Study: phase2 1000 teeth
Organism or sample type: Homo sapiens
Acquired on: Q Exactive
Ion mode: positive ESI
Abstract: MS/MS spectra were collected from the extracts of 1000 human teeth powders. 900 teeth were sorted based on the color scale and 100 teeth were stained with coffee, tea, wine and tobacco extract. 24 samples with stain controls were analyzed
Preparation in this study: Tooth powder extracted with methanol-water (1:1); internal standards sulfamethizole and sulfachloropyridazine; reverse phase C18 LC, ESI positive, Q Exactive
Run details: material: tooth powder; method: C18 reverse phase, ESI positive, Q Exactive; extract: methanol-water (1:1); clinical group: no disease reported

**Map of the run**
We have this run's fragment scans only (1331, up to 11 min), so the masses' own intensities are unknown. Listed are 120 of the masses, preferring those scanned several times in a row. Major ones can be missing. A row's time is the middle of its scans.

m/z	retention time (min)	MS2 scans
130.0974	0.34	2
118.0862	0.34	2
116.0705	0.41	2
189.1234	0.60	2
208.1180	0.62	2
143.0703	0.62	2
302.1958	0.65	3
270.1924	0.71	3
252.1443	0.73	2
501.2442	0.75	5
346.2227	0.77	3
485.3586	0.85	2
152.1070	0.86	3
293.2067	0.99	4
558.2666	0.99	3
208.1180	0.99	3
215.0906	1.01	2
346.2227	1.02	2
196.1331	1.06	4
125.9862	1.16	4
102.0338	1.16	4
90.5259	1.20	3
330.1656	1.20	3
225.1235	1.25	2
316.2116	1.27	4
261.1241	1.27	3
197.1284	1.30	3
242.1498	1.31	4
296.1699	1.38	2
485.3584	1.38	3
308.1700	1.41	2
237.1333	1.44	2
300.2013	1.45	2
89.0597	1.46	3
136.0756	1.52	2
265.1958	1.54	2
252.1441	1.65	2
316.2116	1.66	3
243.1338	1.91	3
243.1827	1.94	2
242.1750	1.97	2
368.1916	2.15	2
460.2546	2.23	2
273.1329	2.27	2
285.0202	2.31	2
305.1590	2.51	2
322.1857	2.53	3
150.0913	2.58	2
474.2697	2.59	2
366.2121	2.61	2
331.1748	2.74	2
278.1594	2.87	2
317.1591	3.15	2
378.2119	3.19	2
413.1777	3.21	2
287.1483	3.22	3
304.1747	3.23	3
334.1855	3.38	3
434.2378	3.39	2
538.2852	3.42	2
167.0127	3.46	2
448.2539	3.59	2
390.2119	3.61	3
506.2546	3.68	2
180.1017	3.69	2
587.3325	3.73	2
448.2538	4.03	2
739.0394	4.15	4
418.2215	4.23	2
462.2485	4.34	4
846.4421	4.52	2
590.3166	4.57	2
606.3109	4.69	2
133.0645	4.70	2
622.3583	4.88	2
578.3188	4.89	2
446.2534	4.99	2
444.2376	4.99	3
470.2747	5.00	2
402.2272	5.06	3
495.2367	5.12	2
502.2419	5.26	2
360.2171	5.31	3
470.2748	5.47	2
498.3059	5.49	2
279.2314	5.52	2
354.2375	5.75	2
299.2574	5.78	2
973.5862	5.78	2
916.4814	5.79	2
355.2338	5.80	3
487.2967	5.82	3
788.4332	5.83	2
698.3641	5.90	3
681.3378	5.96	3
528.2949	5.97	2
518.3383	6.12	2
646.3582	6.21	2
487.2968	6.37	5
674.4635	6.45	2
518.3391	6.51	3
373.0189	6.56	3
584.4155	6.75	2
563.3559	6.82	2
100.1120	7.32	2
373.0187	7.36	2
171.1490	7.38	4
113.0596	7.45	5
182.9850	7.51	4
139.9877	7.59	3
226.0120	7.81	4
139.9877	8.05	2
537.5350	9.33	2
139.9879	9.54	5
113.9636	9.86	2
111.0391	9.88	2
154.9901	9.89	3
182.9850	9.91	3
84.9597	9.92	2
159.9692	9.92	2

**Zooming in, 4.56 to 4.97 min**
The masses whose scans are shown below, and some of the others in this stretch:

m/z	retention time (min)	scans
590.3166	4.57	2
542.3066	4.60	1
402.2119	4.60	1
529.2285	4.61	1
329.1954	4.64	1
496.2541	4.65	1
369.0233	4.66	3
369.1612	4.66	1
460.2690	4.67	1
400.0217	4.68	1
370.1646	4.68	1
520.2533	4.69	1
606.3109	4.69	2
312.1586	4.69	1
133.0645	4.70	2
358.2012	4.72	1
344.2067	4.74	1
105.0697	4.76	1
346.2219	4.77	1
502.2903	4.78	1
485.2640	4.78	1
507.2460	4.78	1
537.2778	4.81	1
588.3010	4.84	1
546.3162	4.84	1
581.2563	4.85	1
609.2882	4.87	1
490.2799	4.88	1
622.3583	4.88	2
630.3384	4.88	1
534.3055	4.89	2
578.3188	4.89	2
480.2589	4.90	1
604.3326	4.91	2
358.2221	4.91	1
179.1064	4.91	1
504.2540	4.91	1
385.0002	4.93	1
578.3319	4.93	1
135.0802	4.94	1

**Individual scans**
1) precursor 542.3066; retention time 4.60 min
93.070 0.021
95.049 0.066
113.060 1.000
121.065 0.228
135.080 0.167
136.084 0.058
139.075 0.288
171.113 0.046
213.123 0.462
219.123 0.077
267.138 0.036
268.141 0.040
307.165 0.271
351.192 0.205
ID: Tentative composition C26H44N3O9+. This ion alone may not settle the call. (p = 0.58)

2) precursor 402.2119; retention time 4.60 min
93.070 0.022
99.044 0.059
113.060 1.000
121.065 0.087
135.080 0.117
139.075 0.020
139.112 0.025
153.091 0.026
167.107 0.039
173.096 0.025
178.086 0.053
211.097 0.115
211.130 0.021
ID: Assigned ions: 211.097 C11H15O4+, 135.080 C9H11O+, 121.065 C8H9O+, 113.060 C6H9O2+. Tentative composition C19H32NO8+. (p = 0.84)

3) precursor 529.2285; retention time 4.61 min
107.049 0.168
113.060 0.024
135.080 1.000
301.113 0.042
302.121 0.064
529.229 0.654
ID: Formula candidates: C25H37O12+, score 0.61. The first would be C25H36O12 as [M+H]+. Under C25H37O12+: fragment formulas: 301.113 C10H21O10+, 135.080 C9H11O+, 107.049 C7H7O+.

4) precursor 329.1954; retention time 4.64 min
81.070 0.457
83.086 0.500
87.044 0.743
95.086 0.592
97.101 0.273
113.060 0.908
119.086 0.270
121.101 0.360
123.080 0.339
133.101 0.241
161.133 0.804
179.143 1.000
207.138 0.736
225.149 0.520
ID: Fragments: 179.143 C12H19O+, 161.133 C12H17+, 113.060 C6H9O2+, 87.044 C4H7O2+. Tentative composition C17H29O6+. (p = 0.60)

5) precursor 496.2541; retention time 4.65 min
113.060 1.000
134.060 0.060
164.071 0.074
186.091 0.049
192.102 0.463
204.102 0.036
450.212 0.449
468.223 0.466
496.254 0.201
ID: Precursor loses C2H4 to 468.223, C2H6O to 450.212. Peaks explained: 468.223 C23H34NO9+, 450.212 C23H32NO8+, 192.102 C11H14NO2+, 113.060 C6H9O2+. Tentative composition C25H38NO9+. (p = 0.51)

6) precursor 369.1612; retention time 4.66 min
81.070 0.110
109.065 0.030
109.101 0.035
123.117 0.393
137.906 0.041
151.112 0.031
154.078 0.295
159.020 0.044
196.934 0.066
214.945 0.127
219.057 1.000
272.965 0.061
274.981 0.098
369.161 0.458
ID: Formula candidates: C23H26ClO2+, score 0.51. Under C23H26ClO2+: fragment formulas: 219.057 C13H12ClO+, 123.117 C9H15+, 81.070 C6H9+.

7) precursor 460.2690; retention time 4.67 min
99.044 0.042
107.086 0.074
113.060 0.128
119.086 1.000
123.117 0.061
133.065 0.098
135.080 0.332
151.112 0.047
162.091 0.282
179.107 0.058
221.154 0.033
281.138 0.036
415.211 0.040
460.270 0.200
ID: Tentatively N=C(N)c1ccc(OCCCC2CCN(CCCOc3ccc(C(=N)N)cc3)CC2)cc1 (C25H35N5O2, [M+Na]+). This scan alone may not settle the call. (p = 0.56).
Candidates for C25H35N5O2 [M+Na]+, with the chance of each: N=C(N)c1ccc(OCCCC2CCN(CCCOc3ccc(C(=N)N)cc3)CC2)cc1 (0.56); other (0.44)

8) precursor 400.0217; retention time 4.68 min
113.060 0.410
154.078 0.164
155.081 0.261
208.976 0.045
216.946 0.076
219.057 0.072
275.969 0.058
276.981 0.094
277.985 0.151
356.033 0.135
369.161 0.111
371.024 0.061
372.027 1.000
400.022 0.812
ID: Precursor loses CO to 372.027, CO2 to 356.033. Low-mass fragments fit 113.060 C6H9O2+.

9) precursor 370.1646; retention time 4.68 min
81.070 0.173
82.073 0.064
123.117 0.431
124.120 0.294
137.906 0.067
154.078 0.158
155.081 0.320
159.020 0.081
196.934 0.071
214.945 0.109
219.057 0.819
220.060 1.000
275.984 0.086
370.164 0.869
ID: Low-mass fragments fit 123.117 C9H15+, 81.070 C6H9+.

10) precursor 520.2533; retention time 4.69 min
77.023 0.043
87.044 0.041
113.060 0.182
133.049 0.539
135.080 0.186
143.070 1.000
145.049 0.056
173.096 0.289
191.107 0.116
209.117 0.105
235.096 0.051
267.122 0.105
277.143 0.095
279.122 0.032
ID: Assigned ions: 191.107 C12H15O2+, 173.096 C12H13O+, 143.070 C7H11O3+, 135.080 C9H11O+, 133.049 C5H9O4+, 113.060 C6H9O2+. C27H38NO9+; most likely C27H34O9 as [M+NH4]+. No structure assigned. (p = 0.94). Class: Benzene and substituted derivatives.
Candidates for C27H34O9 [M+NH4]+, with the chance of each: C=C(C)C(=O)OCC(O)COc1ccc(C(C)(C)c2ccc(OCC(O)COC(=O)CO)cc2)cc1 (in silico) (0.13); other (0.87)

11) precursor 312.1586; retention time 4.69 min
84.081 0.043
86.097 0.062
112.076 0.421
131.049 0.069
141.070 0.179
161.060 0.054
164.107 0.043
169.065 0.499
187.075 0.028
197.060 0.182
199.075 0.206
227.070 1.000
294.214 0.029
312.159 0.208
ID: Fragment formulas: 227.070 C14H11O3+, 169.065 C12H9O+, 112.076 C6H10NO+. [M+H]+ of C19H21NO3, probably Piperettine, O=C(C=CC=CC=Cc1ccc2c(c1)OCO2)N1CCCCC1. (p = 0.71). Class: Benzodioxoles.
Candidates for C19H21NO3 [M+H]+, with the chance of each: Piperettine, O=C(C=CC=CC=Cc1ccc2c(c1)OCO2)N1CCCCC1 (0.71); other (0.29)

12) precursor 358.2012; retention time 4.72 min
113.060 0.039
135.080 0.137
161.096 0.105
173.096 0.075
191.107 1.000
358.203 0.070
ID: Fragment formulas: 191.107 C12H15O2+, 135.080 C9H11O+. Ion formula C21H28NO4+; adduct and structure open. (p = 1.00) Class: Benzene and substituted derivatives.

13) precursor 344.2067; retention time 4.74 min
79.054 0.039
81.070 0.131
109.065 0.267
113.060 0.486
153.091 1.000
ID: Assigned product ions: 153.091 C9H13O2+, 113.060 C6H9O2+, 109.065 C7H9O+, 81.070 C6H9+. Ion formula C17H30NO6+; adduct and structure open. (p = 0.99)

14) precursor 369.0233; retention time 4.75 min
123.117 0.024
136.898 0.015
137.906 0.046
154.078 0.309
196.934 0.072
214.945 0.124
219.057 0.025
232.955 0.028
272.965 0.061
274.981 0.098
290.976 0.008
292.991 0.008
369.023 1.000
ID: Likely inorganic or metal-containing ion. (p = 0.80)

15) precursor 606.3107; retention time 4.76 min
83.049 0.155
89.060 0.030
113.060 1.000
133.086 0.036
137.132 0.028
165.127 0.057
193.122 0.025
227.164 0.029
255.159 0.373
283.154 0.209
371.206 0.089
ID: Tentative composition C28H48NO13+. This ion alone may not settle the call. (p = 0.59)

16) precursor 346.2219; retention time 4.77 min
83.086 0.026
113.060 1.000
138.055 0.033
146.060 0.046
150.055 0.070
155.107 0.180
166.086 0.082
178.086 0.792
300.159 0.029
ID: Ion formula C17H32NO6+; adduct and structure open. This scan alone may not settle the call. (p = 0.92)

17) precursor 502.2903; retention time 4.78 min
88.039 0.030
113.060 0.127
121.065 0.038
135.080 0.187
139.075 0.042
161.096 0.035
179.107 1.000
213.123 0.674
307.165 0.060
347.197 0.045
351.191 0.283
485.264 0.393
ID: Ion formula C27H40N3O6+; adduct and structure open. (p = 0.94) Class: Benzene and substituted derivatives.

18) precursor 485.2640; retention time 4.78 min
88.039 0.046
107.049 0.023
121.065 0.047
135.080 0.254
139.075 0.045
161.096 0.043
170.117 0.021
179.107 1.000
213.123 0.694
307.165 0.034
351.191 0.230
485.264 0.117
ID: Ion formula C27H37N2O6+; adduct and structure open. (p = 0.96)

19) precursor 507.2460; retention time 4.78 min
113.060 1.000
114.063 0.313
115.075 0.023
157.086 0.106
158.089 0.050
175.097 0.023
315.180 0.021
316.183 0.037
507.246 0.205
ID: Low-mass fragments fit 157.086 C8H13O3+, 113.060 C6H9O2+.

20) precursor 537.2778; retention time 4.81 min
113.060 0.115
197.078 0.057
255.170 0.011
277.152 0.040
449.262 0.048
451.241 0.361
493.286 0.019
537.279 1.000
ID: Assigned product ions: 451.241 C21H36N2NaO7+, 113.060 C6H9O2+. C25H42N2NaO9+; most likely C25H42N2O9 as [M+Na]+. No structure assigned. (p = 0.94) Class: Carboxylic acids and derivatives.

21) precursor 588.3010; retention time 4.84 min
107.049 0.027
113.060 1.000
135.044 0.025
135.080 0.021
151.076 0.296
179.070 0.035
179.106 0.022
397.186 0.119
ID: Peaks explained: 397.186 C20H29O8+, 151.076 C9H11O2+, 113.060 C6H9O2+. Tentative composition C28H46NO12+. (p = 0.73)

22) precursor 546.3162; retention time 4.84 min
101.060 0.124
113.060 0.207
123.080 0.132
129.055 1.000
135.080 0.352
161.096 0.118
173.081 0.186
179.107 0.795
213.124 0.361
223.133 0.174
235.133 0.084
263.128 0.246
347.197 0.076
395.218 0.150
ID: Fragment formulas: 263.128 C15H19O4+, 179.107 C11H15O2+, 135.080 C9H11O+, 129.055 C6H9O3+. Tentative composition C29H44N3O7+. (p = 0.58)

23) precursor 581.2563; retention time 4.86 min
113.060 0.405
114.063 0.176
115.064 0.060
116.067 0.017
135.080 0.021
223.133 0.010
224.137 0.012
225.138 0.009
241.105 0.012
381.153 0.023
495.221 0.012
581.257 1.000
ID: Assigned ions: 135.080 C9H11O+, 113.060 C6H9O2+. Tentative composition C27H42NaO12+. (p = 0.73)

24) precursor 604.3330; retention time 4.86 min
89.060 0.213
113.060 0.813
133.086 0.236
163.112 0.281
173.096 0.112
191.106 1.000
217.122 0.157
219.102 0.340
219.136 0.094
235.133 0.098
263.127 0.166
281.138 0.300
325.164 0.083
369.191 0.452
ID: Assigned product ions: 369.191 C19H29O7+, 219.102 C13H15O3+, 191.106 C12H15O2+, 113.060 C6H9O2+. Tentative composition C29H50NO12+. (p = 0.59)

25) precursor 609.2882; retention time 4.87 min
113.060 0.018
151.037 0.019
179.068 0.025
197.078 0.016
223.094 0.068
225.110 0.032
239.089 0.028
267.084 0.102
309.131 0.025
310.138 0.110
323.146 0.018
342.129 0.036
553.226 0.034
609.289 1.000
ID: Precursor loses C4H8 to 553.226. Low-mass fragments fit 113.060 C6H9O2+. Formula candidates: C29H46NaO12+, score 0.19.

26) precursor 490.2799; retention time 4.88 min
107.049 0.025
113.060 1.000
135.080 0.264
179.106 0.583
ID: C27H40NO7+; most likely C27H36O7 as [M+NH4]+. No structure assigned. (p = 0.98) Class: Benzene and substituted derivatives.

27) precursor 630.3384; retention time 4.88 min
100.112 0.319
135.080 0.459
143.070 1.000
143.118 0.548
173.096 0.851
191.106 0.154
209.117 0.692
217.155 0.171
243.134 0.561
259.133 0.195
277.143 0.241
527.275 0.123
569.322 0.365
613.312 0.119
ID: Precursor loses NH3 to 613.312. Formula candidates: C33H48N3O9+, score 0.51. Under C33H48N3O9+: assigned product ions: 243.134 C11H19N2O4+, 209.117 C12H17O3+, 173.096 C12H13O+, 143.118 C7H15N2O+, 143.070 C7H11O3+, 135.080 C9H11O+.

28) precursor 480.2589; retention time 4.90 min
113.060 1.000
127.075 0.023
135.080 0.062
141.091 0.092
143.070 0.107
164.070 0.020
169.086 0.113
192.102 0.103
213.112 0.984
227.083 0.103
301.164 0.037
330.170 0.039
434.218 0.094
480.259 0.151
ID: Peaks explained: 213.112 C11H17O4+, 113.060 C6H9O2+. Tentative composition C25H38NO8+. (p = 0.58)

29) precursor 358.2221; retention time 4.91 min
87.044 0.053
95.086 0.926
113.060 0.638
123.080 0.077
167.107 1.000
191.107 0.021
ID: Fragment formulas: 167.107 C10H15O2+, 123.080 C8H11O+, 113.060 C6H9O2+, 95.086 C7H11+, 87.044 C4H7O2+. Ion formula C18H32NO6+; adduct and structure open. (p = 0.99) Class: Carboxylic acids and derivatives.

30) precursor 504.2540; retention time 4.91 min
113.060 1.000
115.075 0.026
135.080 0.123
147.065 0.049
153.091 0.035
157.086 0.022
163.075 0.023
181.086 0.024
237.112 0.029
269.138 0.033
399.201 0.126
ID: Low-mass fragments fit 135.080 C9H11O+, 113.060 C6H9O2+.

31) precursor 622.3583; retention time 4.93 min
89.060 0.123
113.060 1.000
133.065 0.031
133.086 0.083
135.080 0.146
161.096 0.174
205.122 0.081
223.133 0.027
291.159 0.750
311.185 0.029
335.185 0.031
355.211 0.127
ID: Peaks explained: 291.159 C17H23O4+, 161.096 C11H13O+, 135.080 C9H11O+, 113.060 C6H9O2+. C33H52NO10+; most likely C33H48O10 as [M+NH4]+. No structure assigned. (p = 0.89). Class: Benzene and substituted derivatives.
Candidates for C33H48O10 [M+NH4]+, with the chance of each: C=C(C)C(=O)OCCOCCOc1ccc(C(C)(C)c2ccc(OCCOCCOCCOCCOCCO)cc2)cc1 (in silico) (0.15); C=C(C)C(=O)OCCOCCOCCOc1ccc(C(C)(C)c2ccc(OCCOCCOCCOCCO)cc2)cc1 (in silico) (0.05); other (0.80)

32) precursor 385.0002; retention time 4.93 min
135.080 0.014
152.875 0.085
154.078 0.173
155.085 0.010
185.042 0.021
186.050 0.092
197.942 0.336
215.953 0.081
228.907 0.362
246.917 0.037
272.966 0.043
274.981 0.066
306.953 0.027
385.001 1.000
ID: Likely inorganic or metal-containing ion. (p = 0.80)

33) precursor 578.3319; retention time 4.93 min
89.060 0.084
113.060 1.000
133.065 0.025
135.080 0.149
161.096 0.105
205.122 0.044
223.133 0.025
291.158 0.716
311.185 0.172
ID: Fragment formulas: 291.158 C17H23O4+, 113.060 C6H9O2+. C31H48NO9+; most likely C31H44O9 as [M+NH4]+. No structure assigned. (p = 0.94). Class: Benzene and substituted derivatives.
Candidates for C31H44O9 [M+NH4]+, with the chance of each: C=C(C)C(=O)OCCOCCOc1ccc(C(C)(C)c2ccc(OCCOCCOCCOCCO)cc2)cc1 (in silico) (0.19); other (0.81)

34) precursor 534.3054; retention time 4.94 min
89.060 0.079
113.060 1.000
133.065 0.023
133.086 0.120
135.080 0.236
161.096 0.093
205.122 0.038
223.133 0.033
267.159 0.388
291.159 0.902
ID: Assigned ions: 291.159 C17H23O4+, 113.060 C6H9O2+. C29H44NO8+; most likely C29H40O8 as [M+NH4]+. No structure assigned. (p = 0.96). Class: Benzene and substituted derivatives.
Candidates for C29H40O8 [M+NH4]+, with the chance of each: C=C(C)C(=O)OCCOCCOc1ccc(C(C)(C)c2ccc(OCCOCCOCCO)cc2)cc1 (in silico) (0.21); other (0.79)

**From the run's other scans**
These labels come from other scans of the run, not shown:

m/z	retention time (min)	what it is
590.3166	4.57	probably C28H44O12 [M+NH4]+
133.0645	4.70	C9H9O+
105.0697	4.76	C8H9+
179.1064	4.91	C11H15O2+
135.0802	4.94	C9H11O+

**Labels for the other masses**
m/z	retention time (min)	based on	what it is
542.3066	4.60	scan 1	tentatively C26H44N3O9+
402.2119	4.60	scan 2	tentatively C19H32NO8+
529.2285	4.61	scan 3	unlabelled
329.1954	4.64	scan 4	tentatively C17H29O6+
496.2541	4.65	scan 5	tentatively C25H38NO9+
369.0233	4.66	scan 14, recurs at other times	probably an inorganic or metal-containing ion (perhaps background, or a peak's tail)
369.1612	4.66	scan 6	unlabelled
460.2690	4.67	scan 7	tentatively N=C(N)c1ccc(OCCCC2CCN(CCCOc3ccc(C(=N)N)cc3)CC2)cc1, C25H35N5O2 [M+Na]+
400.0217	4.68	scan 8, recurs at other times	unlabelled (perhaps background, or a peak's tail)
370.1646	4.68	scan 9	unlabelled
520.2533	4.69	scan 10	probably C27H34O9 [M+NH4]+
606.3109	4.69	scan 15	tentatively C28H48NO13+
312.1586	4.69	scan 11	likely Piperettine, C19H21NO3 [M+H]+
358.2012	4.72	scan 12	C21H28NO4+, in a PEG-type series, so probably a contaminant
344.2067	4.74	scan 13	C17H30NO6+
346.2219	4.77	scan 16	probably C17H32NO6+
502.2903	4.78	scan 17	C27H40N3O6+
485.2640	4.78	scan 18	C27H37N2O6+
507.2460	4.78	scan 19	unlabelled
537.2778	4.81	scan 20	probably C25H42N2O9 [M+Na]+
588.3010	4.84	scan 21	tentatively C28H46NO12+
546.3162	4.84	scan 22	tentatively C29H44N3O7+
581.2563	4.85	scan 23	tentatively C27H42NaO12+
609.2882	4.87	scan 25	unlabelled
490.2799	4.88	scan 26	probably C27H36O7 [M+NH4]+, in a PEG-type series, so probably a contaminant
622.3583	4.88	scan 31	probably C33H48O10 [M+NH4]+, in a PEG-type series, so probably a contaminant
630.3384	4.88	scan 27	unlabelled
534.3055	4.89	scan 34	probably C29H40O8 [M+NH4]+, in a PEG-type series, so probably a contaminant
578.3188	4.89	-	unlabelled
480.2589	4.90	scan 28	tentatively C25H38NO8+
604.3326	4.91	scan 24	tentatively C29H50NO12+
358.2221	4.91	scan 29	C18H32NO6+
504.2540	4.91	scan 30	unlabelled
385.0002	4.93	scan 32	probably an inorganic or metal-containing ion
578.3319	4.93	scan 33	probably C31H44O9 [M+NH4]+, in a PEG-type series, so probably a contaminant